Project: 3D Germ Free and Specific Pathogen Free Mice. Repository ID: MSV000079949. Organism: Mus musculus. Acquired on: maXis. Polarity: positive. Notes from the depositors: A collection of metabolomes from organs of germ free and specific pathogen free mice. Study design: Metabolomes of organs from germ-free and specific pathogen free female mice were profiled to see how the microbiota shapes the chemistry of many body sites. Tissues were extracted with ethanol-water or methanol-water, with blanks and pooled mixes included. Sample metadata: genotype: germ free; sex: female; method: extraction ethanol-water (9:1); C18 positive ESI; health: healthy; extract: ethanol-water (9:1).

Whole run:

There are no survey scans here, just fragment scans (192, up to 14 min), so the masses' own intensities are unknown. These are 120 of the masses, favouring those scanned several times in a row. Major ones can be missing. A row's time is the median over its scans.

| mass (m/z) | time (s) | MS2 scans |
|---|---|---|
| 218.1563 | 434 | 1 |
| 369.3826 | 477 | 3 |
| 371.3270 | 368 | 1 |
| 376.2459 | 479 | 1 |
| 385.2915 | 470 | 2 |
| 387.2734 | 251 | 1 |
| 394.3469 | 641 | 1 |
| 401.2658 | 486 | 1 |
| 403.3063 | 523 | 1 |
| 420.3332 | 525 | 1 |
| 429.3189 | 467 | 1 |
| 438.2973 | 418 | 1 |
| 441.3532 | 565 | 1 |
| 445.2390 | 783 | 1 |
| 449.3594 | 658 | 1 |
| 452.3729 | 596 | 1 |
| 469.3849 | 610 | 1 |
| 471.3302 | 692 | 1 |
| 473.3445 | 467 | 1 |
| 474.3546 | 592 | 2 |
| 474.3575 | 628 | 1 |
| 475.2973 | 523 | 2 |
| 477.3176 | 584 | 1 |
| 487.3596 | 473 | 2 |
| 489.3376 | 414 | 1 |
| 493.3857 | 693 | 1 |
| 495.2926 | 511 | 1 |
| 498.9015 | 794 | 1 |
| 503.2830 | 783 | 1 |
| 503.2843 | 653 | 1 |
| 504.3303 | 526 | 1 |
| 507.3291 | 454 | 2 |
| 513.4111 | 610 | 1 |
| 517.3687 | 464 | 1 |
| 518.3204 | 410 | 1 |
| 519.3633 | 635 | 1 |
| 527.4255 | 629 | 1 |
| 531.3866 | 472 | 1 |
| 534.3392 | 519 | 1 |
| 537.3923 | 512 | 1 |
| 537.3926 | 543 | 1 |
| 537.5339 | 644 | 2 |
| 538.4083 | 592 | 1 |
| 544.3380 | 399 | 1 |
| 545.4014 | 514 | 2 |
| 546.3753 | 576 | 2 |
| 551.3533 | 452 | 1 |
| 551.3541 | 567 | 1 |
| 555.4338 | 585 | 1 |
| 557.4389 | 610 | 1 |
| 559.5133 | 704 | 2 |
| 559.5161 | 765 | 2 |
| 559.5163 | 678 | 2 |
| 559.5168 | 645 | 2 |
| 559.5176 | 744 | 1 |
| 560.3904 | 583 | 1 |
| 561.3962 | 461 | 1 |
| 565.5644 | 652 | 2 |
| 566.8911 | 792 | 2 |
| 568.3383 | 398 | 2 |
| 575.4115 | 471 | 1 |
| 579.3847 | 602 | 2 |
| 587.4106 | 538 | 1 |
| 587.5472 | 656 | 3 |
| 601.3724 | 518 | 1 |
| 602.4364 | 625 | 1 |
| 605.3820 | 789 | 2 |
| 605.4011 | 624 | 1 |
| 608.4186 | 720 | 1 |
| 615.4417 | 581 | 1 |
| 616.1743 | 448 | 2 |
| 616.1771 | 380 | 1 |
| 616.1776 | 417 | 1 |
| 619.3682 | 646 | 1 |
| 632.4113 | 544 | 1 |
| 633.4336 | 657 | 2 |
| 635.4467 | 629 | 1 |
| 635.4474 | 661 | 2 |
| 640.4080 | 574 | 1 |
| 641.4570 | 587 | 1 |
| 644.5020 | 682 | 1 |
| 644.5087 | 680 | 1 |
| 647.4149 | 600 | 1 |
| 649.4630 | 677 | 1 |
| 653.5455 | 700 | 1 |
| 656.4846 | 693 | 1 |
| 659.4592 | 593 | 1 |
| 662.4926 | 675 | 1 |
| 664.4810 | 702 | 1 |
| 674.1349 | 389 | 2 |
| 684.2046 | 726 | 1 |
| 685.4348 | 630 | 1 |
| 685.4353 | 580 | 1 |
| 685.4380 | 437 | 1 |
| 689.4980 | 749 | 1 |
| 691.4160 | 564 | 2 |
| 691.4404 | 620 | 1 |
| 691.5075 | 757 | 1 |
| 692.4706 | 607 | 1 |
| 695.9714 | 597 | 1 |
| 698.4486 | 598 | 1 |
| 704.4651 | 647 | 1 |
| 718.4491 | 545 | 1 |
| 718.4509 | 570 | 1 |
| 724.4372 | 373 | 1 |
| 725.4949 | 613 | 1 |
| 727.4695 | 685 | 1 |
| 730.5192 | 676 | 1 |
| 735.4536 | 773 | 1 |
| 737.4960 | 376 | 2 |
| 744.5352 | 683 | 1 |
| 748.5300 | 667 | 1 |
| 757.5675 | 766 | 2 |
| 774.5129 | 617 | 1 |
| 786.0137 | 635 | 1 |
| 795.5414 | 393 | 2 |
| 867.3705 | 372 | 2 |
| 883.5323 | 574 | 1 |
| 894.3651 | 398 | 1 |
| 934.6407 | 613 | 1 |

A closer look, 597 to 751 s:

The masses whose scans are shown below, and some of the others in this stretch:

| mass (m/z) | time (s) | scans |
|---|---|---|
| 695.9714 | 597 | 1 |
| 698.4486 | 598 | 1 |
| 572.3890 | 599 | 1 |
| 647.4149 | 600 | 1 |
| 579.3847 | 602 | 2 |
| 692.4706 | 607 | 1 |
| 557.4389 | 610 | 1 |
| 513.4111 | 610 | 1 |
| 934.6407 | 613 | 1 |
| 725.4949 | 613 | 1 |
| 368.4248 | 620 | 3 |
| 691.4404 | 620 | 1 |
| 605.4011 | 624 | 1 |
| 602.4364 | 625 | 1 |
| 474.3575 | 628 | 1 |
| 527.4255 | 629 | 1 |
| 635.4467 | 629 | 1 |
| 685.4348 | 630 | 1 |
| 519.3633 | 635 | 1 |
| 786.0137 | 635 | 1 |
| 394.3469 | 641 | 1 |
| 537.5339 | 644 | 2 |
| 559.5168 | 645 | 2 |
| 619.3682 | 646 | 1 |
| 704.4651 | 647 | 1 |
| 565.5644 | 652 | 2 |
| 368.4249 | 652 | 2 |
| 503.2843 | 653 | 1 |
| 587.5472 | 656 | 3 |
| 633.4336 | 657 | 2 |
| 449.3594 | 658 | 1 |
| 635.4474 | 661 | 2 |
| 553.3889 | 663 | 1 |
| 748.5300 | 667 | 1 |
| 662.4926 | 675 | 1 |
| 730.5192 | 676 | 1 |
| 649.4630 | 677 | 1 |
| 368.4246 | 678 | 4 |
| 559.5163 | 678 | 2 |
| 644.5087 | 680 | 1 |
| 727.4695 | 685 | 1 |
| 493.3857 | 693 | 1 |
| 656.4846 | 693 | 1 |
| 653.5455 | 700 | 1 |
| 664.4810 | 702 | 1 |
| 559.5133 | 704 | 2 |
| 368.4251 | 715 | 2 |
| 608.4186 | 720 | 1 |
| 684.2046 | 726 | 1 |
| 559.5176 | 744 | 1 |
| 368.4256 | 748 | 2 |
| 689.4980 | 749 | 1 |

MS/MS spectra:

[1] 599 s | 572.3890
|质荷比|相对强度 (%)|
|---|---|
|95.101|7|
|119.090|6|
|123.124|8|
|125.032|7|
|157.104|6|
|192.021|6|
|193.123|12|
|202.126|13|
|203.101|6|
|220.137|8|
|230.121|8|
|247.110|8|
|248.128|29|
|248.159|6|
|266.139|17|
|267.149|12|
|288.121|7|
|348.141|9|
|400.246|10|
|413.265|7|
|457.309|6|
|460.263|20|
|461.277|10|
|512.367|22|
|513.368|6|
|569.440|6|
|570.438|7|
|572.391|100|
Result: Losses from the precursor: C2H4O2 to 512.367. Ranked ion formulas (unconfirmed): C29H54N3O8+ 0.09. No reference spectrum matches.

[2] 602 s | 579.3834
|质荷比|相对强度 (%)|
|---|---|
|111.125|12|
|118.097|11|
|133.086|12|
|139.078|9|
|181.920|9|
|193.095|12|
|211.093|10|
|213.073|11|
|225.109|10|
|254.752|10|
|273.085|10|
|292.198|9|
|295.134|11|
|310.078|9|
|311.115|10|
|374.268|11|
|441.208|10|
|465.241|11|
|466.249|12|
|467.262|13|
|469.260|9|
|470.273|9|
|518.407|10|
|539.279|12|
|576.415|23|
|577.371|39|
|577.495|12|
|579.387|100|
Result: Fragments with one fitting formula: 133.086 C6H13O3+, 118.097 C4H12N3O+. Often a marker: 133.086 (polyethylene glycol unit); isomers are possible. No confident formula. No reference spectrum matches.

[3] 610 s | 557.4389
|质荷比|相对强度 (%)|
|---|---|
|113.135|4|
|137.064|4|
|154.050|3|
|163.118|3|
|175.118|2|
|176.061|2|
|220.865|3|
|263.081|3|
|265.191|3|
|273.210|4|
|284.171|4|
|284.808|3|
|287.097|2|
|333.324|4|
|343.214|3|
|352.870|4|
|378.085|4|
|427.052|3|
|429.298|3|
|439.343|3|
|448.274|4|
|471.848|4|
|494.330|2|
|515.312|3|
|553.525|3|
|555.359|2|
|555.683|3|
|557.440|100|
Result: Ion formula probably C30H62NaO7+. Another ion of the same compound would help confirm this.

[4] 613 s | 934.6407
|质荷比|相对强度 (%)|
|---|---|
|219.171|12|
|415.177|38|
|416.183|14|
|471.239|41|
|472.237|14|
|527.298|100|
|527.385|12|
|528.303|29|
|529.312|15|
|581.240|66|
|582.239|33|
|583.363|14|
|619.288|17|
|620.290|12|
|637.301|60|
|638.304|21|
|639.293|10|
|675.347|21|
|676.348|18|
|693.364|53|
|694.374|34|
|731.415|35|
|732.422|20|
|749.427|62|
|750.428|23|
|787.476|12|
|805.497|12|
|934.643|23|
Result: [M+NH4]+ of C56H84O10; best candidate, uncertain: CC(C)(C)c1cc(CCC(=O)OCC(CO)(COC(=O)CCc2cc(C(C)(C)C)c(O)c(C(C)(C)C)c2)COC(=O)CCc2cc(C(C)(C)C)c(O)c(C(C)(C)C)c2)cc(C(C)(C)C)c1O.
Peak assignments: 934.643 C56H88NO10+ precursor; 749.427 C44H61O10+; 732.422 C44H60O9+•; 694.374 C40H54O10+•; 693.364 C40H53O10+; 637.301 C36H45O10+; 583.363 C35H51O7+; 581.240 C32H37O10+; 527.385 C37H51O2+; 527.298 C31H43O7+; 472.237 C34H32O2+•; 471.239 C27H35O7+; 415.177 C23H27O7+

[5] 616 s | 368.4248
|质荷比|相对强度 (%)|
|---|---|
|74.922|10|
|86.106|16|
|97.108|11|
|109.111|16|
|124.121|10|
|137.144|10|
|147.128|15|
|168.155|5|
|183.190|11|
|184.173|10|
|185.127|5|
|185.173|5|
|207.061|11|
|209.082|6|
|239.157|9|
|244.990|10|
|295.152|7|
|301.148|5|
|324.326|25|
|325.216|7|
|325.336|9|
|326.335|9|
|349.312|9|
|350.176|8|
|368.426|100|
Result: Ion formula probably C25H54N+. This scan alone may not settle the call. Much of the strong signal is not assigned to this ion.

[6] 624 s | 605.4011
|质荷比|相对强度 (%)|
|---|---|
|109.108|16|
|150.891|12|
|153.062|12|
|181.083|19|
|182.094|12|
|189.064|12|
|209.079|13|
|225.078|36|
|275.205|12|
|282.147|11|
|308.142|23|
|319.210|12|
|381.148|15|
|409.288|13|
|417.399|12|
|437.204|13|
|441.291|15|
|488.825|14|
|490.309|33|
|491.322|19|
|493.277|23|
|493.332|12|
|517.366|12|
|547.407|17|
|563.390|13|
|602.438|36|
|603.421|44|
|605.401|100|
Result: Losses from the precursor: C2H2O to 563.390. No confident formula. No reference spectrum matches.

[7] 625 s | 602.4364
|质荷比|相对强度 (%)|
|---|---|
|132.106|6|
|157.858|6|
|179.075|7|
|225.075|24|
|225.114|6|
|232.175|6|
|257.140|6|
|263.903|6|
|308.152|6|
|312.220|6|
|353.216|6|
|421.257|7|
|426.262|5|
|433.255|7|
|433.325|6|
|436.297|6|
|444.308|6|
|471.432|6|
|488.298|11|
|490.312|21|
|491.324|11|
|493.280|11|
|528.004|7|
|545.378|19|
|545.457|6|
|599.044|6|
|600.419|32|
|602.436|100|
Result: Ion formula probably C34H61NNaO6+. This scan alone may not settle the call.

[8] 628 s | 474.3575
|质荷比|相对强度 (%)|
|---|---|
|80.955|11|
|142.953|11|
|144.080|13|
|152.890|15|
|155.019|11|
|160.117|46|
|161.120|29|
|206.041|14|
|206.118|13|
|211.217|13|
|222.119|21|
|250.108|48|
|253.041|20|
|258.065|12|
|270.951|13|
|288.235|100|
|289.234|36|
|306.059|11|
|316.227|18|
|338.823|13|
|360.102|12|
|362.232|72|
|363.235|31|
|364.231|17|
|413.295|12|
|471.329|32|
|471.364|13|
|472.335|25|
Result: Ion formula probably C29H48NO4+. Much of the strong signal is not assigned to this ion.

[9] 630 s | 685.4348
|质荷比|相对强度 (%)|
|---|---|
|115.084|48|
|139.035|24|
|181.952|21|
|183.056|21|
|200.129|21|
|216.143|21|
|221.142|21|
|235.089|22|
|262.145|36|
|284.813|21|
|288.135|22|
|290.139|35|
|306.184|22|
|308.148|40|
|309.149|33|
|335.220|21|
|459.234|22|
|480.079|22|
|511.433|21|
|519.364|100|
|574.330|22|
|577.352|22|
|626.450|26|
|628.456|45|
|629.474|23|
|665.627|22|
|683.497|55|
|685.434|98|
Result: The ion is C42H63NaO4P+. Another ion of the same compound would help confirm this.

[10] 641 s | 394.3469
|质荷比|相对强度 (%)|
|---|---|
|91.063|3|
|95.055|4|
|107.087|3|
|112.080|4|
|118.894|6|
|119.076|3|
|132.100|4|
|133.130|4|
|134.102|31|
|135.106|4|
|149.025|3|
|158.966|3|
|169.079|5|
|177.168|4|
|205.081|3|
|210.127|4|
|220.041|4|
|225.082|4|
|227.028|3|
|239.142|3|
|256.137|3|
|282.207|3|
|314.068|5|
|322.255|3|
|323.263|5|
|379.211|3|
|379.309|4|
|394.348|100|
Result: Ion formula probably C28H44N+. This scan alone may not settle the call.

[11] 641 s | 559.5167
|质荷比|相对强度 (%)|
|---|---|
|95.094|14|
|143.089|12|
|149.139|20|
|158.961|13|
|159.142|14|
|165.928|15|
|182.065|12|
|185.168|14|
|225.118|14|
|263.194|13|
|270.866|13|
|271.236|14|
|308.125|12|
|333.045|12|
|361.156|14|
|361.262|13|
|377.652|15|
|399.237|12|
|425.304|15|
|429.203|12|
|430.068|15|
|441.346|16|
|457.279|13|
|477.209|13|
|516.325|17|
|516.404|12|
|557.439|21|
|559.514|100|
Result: Ion formula probably C34H68N2NaO2+. Another ion of the same compound would help confirm this. Much of the strong signal is not assigned to this ion.

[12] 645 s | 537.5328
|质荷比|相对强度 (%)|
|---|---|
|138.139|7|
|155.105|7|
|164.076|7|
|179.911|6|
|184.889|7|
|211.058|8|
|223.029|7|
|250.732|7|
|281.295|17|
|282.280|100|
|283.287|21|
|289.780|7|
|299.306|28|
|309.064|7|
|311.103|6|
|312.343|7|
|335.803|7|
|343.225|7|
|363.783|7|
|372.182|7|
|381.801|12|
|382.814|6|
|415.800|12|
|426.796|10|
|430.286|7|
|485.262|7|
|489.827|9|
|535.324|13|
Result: Ion formula probably C34H69N2O2+.
Possible structures for C34H68N2O2 [M+H]+ (probability): 0.28 N-[2-(hexadecanoylamino)ethyl]hexadecanamide, CCCCCCCCCCCCCCCC(=O)NCCNC(=O)CCCCCCCCCCCCCCC; 0.72 not listed
Peak assignments: 299.306 C18H39N2O+; 282.280 C18H36NO+; 281.295 C18H37N2+

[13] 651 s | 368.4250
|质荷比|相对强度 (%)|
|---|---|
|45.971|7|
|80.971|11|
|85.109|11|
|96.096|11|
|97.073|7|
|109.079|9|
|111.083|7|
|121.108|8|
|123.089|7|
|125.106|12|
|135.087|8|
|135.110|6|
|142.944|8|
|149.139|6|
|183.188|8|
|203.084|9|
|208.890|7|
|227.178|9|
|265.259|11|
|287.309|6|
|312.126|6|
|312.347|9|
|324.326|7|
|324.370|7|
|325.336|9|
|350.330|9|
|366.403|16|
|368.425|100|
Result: Ion formula probably C25H54N+. This scan alone may not settle the call.

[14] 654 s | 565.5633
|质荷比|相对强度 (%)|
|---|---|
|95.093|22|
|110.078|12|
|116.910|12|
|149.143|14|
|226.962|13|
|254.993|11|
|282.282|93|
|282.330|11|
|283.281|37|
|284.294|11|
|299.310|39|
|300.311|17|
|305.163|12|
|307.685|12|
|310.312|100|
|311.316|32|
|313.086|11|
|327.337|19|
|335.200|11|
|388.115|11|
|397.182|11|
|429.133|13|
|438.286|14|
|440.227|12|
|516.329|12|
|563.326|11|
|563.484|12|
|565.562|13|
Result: The ion is C36H73N2O2+. This scan alone may not settle the call.

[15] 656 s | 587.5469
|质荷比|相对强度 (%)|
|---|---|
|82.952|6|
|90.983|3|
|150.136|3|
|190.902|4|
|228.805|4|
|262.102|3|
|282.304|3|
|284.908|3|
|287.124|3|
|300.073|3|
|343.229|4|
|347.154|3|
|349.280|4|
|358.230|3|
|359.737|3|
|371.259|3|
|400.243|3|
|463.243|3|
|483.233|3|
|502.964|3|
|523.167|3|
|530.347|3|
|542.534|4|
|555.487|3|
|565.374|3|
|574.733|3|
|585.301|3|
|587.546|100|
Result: Ion formula probably C36H72N2NaO2+. Another ion of the same compound would help confirm this.

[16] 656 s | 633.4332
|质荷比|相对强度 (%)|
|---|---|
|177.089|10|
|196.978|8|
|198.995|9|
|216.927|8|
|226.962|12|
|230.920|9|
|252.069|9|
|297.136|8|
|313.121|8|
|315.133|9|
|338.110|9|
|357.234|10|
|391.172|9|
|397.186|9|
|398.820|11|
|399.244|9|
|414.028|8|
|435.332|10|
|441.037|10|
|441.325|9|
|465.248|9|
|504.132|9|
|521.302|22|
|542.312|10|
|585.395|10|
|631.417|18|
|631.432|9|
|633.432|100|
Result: Ion formula probably C35H62NaO8+. This scan alone may not settle the call.

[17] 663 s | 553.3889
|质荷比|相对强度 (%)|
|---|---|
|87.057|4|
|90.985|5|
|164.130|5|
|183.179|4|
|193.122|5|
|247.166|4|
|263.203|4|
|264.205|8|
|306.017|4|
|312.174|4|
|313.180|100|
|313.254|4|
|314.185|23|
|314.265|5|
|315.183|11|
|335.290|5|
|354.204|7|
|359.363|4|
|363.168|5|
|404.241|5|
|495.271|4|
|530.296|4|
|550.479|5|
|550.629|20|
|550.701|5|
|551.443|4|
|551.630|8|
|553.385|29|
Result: Tentatively vitamin e succinate, Cc1c(C)c2c(c(C)c1OC(=O)CCC(=O)O)CCC(C)(CCCC(C)CCCC(C)CCCC(C)C)O2 or a related isomer (C33H54O5, [M+Na]+). This scan alone may not settle the call.
Peak assignments: 553.385 C33H54NaO5+ precursor; 335.290 C20H40NaO2+; 313.180 C20H25O3+; 247.166 C14H24NaO2+; 193.122 C12H17O2+

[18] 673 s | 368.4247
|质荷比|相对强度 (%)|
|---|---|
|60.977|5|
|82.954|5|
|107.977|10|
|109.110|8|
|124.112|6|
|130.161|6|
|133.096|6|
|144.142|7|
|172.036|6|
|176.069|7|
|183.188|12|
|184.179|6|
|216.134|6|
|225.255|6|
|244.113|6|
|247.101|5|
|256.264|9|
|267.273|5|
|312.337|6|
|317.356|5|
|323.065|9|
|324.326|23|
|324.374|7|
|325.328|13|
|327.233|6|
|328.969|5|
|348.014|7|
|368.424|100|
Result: Ion formula probably C25H54N+.

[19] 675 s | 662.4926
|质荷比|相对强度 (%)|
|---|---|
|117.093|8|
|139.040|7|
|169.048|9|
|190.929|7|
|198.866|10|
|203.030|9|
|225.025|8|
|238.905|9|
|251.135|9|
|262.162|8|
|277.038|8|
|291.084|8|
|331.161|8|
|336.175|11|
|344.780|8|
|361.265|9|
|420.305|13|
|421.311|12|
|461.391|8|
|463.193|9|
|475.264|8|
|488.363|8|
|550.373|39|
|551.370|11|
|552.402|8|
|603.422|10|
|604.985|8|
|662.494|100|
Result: Losses from the precursor: C3H9N to 603.422. Fragments with one fitting formula: 139.040 C7H7O3+. No confident formula. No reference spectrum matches.

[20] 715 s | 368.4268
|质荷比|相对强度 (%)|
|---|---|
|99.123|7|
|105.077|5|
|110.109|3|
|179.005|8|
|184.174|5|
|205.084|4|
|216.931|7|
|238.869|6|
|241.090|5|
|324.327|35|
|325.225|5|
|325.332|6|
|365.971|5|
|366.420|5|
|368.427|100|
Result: Ion formula probably C25H54N+. This scan alone may not settle the call.

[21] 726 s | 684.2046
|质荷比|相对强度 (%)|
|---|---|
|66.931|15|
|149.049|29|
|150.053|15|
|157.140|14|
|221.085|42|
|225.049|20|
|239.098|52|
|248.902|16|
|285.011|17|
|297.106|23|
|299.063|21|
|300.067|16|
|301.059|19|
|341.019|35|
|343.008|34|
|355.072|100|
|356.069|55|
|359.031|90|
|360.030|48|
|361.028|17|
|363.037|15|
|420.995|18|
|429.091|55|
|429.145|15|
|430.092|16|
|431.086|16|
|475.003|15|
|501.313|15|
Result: Likely siloxane background ion. This scan alone may not settle the call.

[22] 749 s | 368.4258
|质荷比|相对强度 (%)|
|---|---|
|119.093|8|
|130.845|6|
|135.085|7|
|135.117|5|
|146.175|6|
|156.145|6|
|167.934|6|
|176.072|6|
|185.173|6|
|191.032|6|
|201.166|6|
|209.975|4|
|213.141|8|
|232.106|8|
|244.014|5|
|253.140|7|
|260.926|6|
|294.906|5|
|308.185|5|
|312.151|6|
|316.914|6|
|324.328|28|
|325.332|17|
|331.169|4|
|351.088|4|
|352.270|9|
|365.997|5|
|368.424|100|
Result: Ion formula probably C25H54N+. This scan alone may not settle the call.

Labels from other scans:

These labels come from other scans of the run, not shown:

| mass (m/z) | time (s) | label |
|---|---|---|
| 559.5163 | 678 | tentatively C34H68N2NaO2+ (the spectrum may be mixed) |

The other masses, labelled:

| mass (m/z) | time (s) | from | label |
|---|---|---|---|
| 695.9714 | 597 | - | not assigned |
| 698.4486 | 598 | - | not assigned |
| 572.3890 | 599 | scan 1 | not assigned |
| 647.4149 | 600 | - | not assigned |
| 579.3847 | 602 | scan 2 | not assigned |
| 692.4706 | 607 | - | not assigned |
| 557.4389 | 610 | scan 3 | tentatively C30H62NaO7+ |
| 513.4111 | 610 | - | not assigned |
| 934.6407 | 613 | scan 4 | tentatively CC(C)(C)c1cc(CCC(=O)OCC(CO)(COC(=O)CCc2cc(C(C)(C)C)c(O)c(C(C)(C)C)c2)COC(=O)CCc2cc(C(C)(C)C)c(O)c(C(C)(C)C)c2)cc(C(C)(C)C)c1O, C56H84O10 [M+NH4]+, usually a lab contaminant |
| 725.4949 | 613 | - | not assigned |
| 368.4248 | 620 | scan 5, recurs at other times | tentatively C25H54N+ (the spectrum may be mixed) (perhaps background, or a peak's tail) |
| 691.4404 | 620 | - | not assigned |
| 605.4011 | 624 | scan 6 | not assigned |
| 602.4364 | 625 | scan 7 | tentatively C34H61NNaO6+ |
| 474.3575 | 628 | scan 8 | tentatively C29H48NO4+ (the spectrum may be mixed) |
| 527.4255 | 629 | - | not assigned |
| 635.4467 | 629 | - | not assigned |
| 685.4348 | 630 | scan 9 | probably C42H63NaO4P+ |
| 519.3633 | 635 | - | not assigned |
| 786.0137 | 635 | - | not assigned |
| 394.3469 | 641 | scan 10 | tentatively C28H44N+ |
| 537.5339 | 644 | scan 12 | tentatively C34H69N2O2+ |
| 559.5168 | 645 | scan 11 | tentatively C34H68N2NaO2+ (the spectrum may be mixed) |
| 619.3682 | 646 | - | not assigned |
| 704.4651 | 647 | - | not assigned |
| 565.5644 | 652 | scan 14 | probably C36H73N2O2+ |
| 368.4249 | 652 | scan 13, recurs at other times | tentatively C25H54N+ (perhaps background, or a peak's tail) |
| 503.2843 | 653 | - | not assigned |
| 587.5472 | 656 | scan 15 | tentatively C36H72N2NaO2+ |
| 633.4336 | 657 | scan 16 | tentatively C35H62NaO8+ |
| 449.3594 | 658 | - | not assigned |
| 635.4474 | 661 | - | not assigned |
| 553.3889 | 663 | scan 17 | tentatively vitamin e succinate or an isomer, C33H54O5 [M+Na]+ |
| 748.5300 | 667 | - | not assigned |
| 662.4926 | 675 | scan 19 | not assigned |
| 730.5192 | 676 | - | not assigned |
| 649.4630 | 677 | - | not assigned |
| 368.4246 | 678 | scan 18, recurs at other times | tentatively C25H54N+ (perhaps background, or a peak's tail) |
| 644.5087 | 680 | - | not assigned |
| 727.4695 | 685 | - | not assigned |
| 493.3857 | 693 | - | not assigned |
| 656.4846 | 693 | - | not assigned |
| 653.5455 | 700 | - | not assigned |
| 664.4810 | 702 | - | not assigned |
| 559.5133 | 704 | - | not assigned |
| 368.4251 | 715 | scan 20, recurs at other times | tentatively C25H54N+ (perhaps background, or a peak's tail) |
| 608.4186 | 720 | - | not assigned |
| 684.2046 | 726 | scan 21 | probably a siloxane background ion |
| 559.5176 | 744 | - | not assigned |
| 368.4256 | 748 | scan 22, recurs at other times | tentatively C25H54N+ (perhaps background, or a peak's tail) |
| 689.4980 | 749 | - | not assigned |